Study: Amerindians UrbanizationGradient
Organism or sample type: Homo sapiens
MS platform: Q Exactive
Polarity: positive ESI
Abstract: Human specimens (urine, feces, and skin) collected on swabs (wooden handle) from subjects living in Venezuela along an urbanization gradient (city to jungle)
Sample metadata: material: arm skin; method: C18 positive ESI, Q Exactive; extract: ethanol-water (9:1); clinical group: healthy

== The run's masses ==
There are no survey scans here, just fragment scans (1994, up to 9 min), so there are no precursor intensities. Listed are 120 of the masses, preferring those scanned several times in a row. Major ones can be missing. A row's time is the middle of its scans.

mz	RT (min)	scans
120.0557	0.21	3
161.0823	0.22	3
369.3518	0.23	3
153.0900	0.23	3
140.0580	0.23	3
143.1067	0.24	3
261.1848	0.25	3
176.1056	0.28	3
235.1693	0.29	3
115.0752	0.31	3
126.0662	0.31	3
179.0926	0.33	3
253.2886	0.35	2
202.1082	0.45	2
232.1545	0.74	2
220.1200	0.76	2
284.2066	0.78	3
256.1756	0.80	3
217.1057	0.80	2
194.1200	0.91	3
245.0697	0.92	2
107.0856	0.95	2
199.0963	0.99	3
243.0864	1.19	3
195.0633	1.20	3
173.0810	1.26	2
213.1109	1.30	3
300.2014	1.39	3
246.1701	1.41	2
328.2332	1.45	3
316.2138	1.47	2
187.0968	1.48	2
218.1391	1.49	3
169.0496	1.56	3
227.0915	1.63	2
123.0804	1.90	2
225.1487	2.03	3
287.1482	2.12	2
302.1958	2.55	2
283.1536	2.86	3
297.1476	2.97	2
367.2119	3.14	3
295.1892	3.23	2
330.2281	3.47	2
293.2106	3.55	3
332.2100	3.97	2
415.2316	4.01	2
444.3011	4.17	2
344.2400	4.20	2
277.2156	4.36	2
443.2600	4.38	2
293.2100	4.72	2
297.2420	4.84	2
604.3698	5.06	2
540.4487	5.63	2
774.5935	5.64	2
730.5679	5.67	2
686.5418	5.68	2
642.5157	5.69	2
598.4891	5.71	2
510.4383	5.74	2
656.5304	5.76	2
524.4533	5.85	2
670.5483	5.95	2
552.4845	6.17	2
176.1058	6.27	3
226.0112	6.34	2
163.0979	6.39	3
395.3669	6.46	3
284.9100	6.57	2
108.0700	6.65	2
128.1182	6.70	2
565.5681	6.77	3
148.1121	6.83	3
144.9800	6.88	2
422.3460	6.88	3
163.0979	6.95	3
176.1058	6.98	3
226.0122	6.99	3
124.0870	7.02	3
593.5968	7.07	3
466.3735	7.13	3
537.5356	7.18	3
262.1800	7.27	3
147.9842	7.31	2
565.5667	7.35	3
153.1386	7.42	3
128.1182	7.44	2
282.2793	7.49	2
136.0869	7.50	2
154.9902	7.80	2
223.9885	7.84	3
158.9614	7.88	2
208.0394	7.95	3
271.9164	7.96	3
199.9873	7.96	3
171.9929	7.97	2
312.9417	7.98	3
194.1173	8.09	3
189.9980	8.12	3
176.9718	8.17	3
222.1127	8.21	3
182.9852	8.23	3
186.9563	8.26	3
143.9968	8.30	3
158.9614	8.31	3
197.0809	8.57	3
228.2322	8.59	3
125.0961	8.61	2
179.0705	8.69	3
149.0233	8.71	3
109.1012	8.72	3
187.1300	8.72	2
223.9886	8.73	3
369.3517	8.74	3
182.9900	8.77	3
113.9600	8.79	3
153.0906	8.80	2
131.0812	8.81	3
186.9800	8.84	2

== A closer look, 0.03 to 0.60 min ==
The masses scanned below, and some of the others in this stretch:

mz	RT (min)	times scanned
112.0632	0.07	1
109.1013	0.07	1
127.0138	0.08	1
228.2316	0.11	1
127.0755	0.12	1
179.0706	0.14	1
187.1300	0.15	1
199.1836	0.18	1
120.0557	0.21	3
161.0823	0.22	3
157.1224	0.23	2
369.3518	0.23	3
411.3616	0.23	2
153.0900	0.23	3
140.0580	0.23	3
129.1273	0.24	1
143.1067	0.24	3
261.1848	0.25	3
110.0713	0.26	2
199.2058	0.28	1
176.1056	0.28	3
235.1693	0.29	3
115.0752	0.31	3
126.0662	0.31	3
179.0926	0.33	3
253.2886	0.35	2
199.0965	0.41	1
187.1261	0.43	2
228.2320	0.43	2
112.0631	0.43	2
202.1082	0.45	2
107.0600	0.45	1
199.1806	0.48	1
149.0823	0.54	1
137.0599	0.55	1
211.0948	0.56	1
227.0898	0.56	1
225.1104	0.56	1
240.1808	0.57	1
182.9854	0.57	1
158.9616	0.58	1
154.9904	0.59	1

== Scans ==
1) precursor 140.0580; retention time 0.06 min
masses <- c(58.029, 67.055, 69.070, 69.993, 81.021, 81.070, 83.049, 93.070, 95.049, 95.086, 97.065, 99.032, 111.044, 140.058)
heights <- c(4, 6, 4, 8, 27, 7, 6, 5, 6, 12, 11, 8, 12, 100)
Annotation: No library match. No formula scored well. Low-mass fragments fit 111.044 C6H7O2+, 95.049 C6H7O+, 83.049 C5H7O+, 67.055 C5H7+.

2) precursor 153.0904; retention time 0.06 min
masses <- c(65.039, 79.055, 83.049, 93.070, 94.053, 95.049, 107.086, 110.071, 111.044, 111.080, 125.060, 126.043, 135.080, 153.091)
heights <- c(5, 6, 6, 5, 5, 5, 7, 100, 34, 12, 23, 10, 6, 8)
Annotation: C9H13O2+; most likely C9H12O2 as [M+H]+. No structure assigned.

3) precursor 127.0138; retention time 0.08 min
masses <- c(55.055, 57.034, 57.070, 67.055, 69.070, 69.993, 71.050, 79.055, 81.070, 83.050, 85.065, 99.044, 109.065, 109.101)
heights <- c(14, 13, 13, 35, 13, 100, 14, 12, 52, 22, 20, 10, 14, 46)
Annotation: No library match. No formula scored well.

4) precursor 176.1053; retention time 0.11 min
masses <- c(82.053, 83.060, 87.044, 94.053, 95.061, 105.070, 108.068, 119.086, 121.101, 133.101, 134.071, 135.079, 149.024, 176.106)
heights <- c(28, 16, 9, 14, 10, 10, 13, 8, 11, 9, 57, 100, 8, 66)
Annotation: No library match. No formula scored well. Low-mass fragments fit 134.071 C7H8N3+, 133.101 C10H13+, 121.101 C9H13+, 119.086 C9H11+, 105.070 C8H9+.

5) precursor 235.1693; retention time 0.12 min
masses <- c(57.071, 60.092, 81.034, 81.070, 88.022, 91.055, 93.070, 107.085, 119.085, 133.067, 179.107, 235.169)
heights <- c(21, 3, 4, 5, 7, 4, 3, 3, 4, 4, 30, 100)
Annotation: [M+H]+ of C15H22O2; probably 3,5-Ditert-butyl-4-hydroxybenzaldehyde, CC(C)(C)c1cc(C=O)cc(C(C)(C)C)c1O or a near isomer. Confidence 0.78.
Chance of each structure for C15H22O2 [M+H]+: 3,5-Ditert-butyl-4-hydroxybenzaldehyde, CC(C)(C)c1cc(C=O)cc(C(C)(C)C)c1O, p=0.48 | 3,5-Di-tert-butylsalicylaldehyde, CC(C)(C)c1cc(C=O)c(O)c(C(C)(C)C)c1, p=0.09 | something else, p=0.43
Assigned peaks: 57.071 C4H9+ | 81.034 C5H5O+ | 81.070 C6H9+ | 91.055 C7H7+ | 93.070 C7H9+ | 107.085 C8H11+ | 119.085 C9H11+ | 179.107 C11H15O2+ | 235.169 precursor

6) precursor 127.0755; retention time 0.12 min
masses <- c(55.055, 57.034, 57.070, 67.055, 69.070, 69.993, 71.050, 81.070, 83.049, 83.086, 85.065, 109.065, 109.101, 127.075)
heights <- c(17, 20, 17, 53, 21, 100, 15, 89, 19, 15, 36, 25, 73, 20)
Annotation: C7H11O2+; most likely C7H10O2 as [M+H]+. No structure assigned. Confidence 0.77.
Assigned peaks: 55.055 C4H7+ | 57.034 C3H5O+ | 57.070 C4H9+ | 67.055 C5H7+ | 69.070 C5H9+ | 71.050 C4H7O+ | 81.070 C6H9+ | 83.049 C5H7O+ | 83.086 C6H11+ | 85.065 C5H9O+ | 109.065 C7H9O+ | 127.075 precursor

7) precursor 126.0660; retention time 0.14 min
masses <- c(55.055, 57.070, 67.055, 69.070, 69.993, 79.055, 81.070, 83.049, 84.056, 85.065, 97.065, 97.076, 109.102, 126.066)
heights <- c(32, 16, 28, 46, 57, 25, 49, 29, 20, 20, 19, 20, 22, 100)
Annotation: Composition C5H8N3O+; not identified further. A better scan would help confirm this.

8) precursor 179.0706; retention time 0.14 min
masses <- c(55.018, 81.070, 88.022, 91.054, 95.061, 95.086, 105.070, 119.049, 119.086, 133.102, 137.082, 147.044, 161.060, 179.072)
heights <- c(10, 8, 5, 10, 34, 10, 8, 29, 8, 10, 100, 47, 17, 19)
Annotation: Composition C10H11O3+; not identified further.

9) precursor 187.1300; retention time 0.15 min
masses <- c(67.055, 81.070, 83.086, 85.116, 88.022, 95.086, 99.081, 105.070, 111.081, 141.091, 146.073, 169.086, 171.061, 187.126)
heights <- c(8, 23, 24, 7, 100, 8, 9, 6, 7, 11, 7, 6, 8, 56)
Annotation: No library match. No formula scored well. Low-mass fragments fit 111.081 C7H11O+.

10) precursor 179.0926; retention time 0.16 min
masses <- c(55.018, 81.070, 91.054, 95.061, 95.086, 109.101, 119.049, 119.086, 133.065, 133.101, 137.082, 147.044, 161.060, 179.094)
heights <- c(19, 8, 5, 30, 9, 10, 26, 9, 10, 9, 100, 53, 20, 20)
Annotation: C8H11N4O+; most likely C8H10N4O as [M+H]+. No structure assigned. A better scan would help confirm this. Confidence 0.77.
Assigned peaks: 55.018 C3H3O+ | 81.070 C6H9+ | 95.061 C5H7N2+ | 137.082 C6H9N4+ | 179.094 precursor

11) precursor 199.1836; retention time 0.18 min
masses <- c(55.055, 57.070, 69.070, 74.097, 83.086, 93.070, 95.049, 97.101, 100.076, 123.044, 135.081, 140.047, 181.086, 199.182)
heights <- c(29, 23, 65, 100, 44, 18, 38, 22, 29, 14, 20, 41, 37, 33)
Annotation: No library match. No formula scored well.

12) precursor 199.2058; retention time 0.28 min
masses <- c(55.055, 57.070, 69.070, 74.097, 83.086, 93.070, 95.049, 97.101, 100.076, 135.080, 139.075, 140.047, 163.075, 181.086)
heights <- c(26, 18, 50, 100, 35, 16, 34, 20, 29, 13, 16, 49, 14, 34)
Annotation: C13H27O+; most likely C13H26O as [M+H]+. No structure assigned. Some main peaks are unassigned, so the spectrum may be mixed.

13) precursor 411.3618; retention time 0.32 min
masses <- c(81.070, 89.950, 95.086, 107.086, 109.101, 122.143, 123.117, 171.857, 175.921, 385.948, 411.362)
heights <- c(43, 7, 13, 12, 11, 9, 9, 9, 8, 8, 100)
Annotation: Best ion formula, uncertain: C29H47O+. Confidence 0.89.
Assigned peaks: 81.070 C6H9+ | 95.086 C7H11+ | 107.086 C8H11+ | 109.101 C8H13+ | 123.117 C9H15+ | 411.362 precursor

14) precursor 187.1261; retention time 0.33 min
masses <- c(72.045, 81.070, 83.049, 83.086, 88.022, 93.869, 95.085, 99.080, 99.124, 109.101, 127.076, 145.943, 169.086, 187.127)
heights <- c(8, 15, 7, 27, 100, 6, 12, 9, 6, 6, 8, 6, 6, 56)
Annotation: [M+H]+ of C9H18N2S; best candidate, uncertain: 3-cyclohexyl-1,1-dimethylthiourea, CN(C)C(=S)NC1CCCCC1. Confidence 0.62.
Chance of each structure for C9H18N2S [M+H]+: 3-cyclohexyl-1,1-dimethylthiourea, CN(C)C(=S)NC1CCCCC1, p=0.62 | something else, p=0.38
Assigned peaks: 81.070 C6H9+ | 83.086 C6H11+ | 88.022 C3H6NS+ | 95.085 C7H11+ | 109.101 C8H13+ | 187.127 precursor

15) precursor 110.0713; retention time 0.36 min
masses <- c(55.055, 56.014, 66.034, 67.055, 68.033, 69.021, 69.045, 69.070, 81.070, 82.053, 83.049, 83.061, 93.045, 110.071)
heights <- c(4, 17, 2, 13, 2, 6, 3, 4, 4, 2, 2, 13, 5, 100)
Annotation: C5H8N3+; most likely C5H7N3 as [M+H]+. No structure assigned.

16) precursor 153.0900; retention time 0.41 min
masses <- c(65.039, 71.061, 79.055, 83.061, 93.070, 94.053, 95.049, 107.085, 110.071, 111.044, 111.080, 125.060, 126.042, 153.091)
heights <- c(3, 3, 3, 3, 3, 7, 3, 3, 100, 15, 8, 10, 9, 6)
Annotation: C9H13O2+; most likely C9H12O2 as [M+H]+. No structure assigned.

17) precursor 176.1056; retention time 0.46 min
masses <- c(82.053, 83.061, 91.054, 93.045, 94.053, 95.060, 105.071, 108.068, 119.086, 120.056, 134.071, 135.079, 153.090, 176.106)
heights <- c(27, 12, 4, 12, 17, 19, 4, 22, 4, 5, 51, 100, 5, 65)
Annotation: Best ion formula, uncertain: C9H15NNaO+. This ion alone may not settle the call.

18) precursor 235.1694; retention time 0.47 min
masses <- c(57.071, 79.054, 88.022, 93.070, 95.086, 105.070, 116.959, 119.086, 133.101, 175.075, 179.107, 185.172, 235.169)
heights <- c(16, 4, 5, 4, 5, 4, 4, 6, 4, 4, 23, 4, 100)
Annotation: [M+H]+ of C15H22O2; probably 3,5-Ditert-butyl-4-hydroxybenzaldehyde, CC(C)(C)c1cc(C=O)cc(C(C)(C)C)c1O or a near isomer. Confidence 0.77.
Chance of each structure for C15H22O2 [M+H]+: 3,5-Ditert-butyl-4-hydroxybenzaldehyde, CC(C)(C)c1cc(C=O)cc(C(C)(C)C)c1O, p=0.47 | 3,5-Di-tert-butylsalicylaldehyde, CC(C)(C)c1cc(C=O)c(O)c(C(C)(C)C)c1, p=0.09 | something else, p=0.44
Assigned peaks: 57.071 C4H9+ | 79.054 C6H7+ | 93.070 C7H9+ | 95.086 C7H11+ | 105.070 C8H9+ | 119.086 C9H11+ | 133.101 C10H13+ | 179.107 C11H15O2+ | 235.169 precursor

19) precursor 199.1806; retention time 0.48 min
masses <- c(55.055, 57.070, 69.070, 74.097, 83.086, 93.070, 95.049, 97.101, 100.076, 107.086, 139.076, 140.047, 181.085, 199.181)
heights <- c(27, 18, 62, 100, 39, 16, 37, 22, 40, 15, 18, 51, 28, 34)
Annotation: C11H23N2O+; most likely C11H22N2O as [M+H]+. No structure assigned. Confidence 0.78.
Assigned peaks: 55.055 C4H7+ | 57.070 C4H9+ | 69.070 C5H9+ | 74.097 C4H12N+ | 83.086 C6H11+ | 93.070 C7H9+ | 95.049 C6H7O+ | 97.101 C7H13+ | 100.076 C5H10NO+ | 107.086 C8H11+ | 199.181 precursor

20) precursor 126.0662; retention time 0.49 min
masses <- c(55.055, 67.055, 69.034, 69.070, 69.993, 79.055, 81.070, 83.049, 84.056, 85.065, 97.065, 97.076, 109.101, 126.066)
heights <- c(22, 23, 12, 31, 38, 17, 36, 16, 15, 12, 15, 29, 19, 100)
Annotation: Composition C5H8N3O+; not identified further. A better scan would help confirm this.

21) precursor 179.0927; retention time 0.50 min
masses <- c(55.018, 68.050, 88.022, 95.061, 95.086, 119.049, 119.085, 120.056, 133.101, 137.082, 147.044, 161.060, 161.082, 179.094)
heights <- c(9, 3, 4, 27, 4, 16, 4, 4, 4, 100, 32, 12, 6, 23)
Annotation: C8H11N4O+; most likely C8H10N4O as [M+H]+. No structure assigned. A better scan would help confirm this. Confidence 0.76.
Assigned peaks: 55.018 C3H3O+ | 95.061 C5H7N2+ | 137.082 C6H9N4+ | 161.082 C8H9N4+ | 179.094 precursor

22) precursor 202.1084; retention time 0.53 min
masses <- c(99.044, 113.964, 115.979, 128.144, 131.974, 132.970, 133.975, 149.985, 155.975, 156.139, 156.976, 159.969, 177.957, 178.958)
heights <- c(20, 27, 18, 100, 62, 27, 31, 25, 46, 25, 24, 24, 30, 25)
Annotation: Best ion formula, uncertain: C9H16NO4+. A better scan would help confirm this. Some main peaks are unassigned, so the spectrum may be mixed.

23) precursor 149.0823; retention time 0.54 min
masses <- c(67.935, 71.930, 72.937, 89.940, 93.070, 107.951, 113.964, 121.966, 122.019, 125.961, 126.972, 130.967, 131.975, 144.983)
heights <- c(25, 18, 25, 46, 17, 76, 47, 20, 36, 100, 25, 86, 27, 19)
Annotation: Reads as inorganic or metal-containing ion. Confidence 0.80.

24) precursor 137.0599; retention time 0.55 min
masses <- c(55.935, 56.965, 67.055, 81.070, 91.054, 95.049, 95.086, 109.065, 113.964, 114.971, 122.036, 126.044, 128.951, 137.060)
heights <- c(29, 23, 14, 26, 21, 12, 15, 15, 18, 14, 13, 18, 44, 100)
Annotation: Best ion formula, uncertain: C8H9O2+.

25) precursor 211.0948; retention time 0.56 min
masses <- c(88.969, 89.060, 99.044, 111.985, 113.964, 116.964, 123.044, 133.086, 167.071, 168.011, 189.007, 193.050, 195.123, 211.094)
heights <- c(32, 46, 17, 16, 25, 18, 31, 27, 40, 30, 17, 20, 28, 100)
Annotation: Best ion formula, uncertain: C9H16NaO4+. The call may need more than this one scan.

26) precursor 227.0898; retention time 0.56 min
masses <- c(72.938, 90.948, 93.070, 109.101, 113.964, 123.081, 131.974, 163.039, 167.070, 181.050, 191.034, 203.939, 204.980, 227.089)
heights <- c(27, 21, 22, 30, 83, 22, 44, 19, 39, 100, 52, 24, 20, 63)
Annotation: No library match. No formula scored well. Low-mass fragments fit 109.101 C8H13+.

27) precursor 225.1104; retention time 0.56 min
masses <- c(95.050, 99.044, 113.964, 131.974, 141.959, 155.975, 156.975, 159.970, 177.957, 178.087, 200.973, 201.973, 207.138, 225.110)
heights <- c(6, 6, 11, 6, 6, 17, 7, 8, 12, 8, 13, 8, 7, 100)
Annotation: Best ion formula, uncertain: C10H18NaO4+. A better scan would help confirm this.

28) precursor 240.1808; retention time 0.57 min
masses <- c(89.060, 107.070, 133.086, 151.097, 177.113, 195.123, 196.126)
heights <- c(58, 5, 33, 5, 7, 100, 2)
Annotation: Likely 3,6,9,12-Tetraoxatetradecan-1-ol, CCOCCOCCOCCOCCO (C10H22O5, [M+NH4]+). Confidence 0.73.
Chance of each structure for C10H22O5 [M+NH4]+: 3,6,9,12-Tetraoxatetradecan-1-ol, CCOCCOCCOCCOCCO, p=0.73 | something else, p=0.27
Assigned peaks: 89.060 C4H9O2+ | 107.070 C4H11O3+ (*OCCOCCO) | 151.097 C6H15O4+ (*OCCOCCOCCO) | 177.113 C8H17O4+ | 195.123 C8H19O5+

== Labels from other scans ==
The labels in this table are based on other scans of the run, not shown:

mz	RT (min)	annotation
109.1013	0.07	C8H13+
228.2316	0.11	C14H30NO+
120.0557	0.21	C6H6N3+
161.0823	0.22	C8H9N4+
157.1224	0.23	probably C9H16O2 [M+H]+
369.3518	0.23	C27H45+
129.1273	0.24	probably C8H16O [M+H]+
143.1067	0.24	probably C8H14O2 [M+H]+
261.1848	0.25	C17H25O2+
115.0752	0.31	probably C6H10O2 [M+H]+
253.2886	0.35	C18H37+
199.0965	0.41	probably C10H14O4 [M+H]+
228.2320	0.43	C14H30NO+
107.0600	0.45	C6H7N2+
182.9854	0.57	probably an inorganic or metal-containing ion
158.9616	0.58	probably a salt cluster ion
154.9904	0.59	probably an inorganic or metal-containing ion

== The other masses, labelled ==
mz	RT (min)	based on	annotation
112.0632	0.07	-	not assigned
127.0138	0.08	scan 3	not assigned
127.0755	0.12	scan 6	probably C7H10O2 [M+H]+
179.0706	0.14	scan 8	probably C10H11O3+
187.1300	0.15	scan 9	not assigned
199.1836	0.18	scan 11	not assigned
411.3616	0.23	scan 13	tentatively C29H47O+
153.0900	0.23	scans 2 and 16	probably C9H12O2 [M+H]+
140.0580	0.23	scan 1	not assigned
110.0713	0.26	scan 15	probably C5H7N3 [M+H]+
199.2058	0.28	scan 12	probably C13H26O [M+H]+ (the spectrum may be mixed)
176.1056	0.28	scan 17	tentatively C9H15NNaO+
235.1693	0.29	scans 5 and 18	likely 3,5-Ditert-butyl-4-hydroxybenzaldehyde or an isomer, C15H22O2 [M+H]+, usually a lab contaminant
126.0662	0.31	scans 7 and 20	probably C5H8N3O+
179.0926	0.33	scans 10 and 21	probably C8H10N4O [M+H]+
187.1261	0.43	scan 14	tentatively 3-cyclohexyl-1,1-dimethylthiourea, C9H18N2S [M+H]+
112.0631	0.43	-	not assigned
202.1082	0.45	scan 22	tentatively C9H16NO4+ (the spectrum may be mixed)
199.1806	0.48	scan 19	probably C11H22N2O [M+H]+
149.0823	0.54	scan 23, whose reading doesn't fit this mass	not assigned
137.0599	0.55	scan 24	tentatively C8H9O2+
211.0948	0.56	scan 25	tentatively C9H16NaO4+
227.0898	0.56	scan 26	not assigned
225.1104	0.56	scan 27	tentatively C10H18NaO4+
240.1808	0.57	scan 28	likely 3,6,9,12-Tetraoxatetradecan-1-ol, C10H22O5 [M+NH4]+, usually a lab contaminant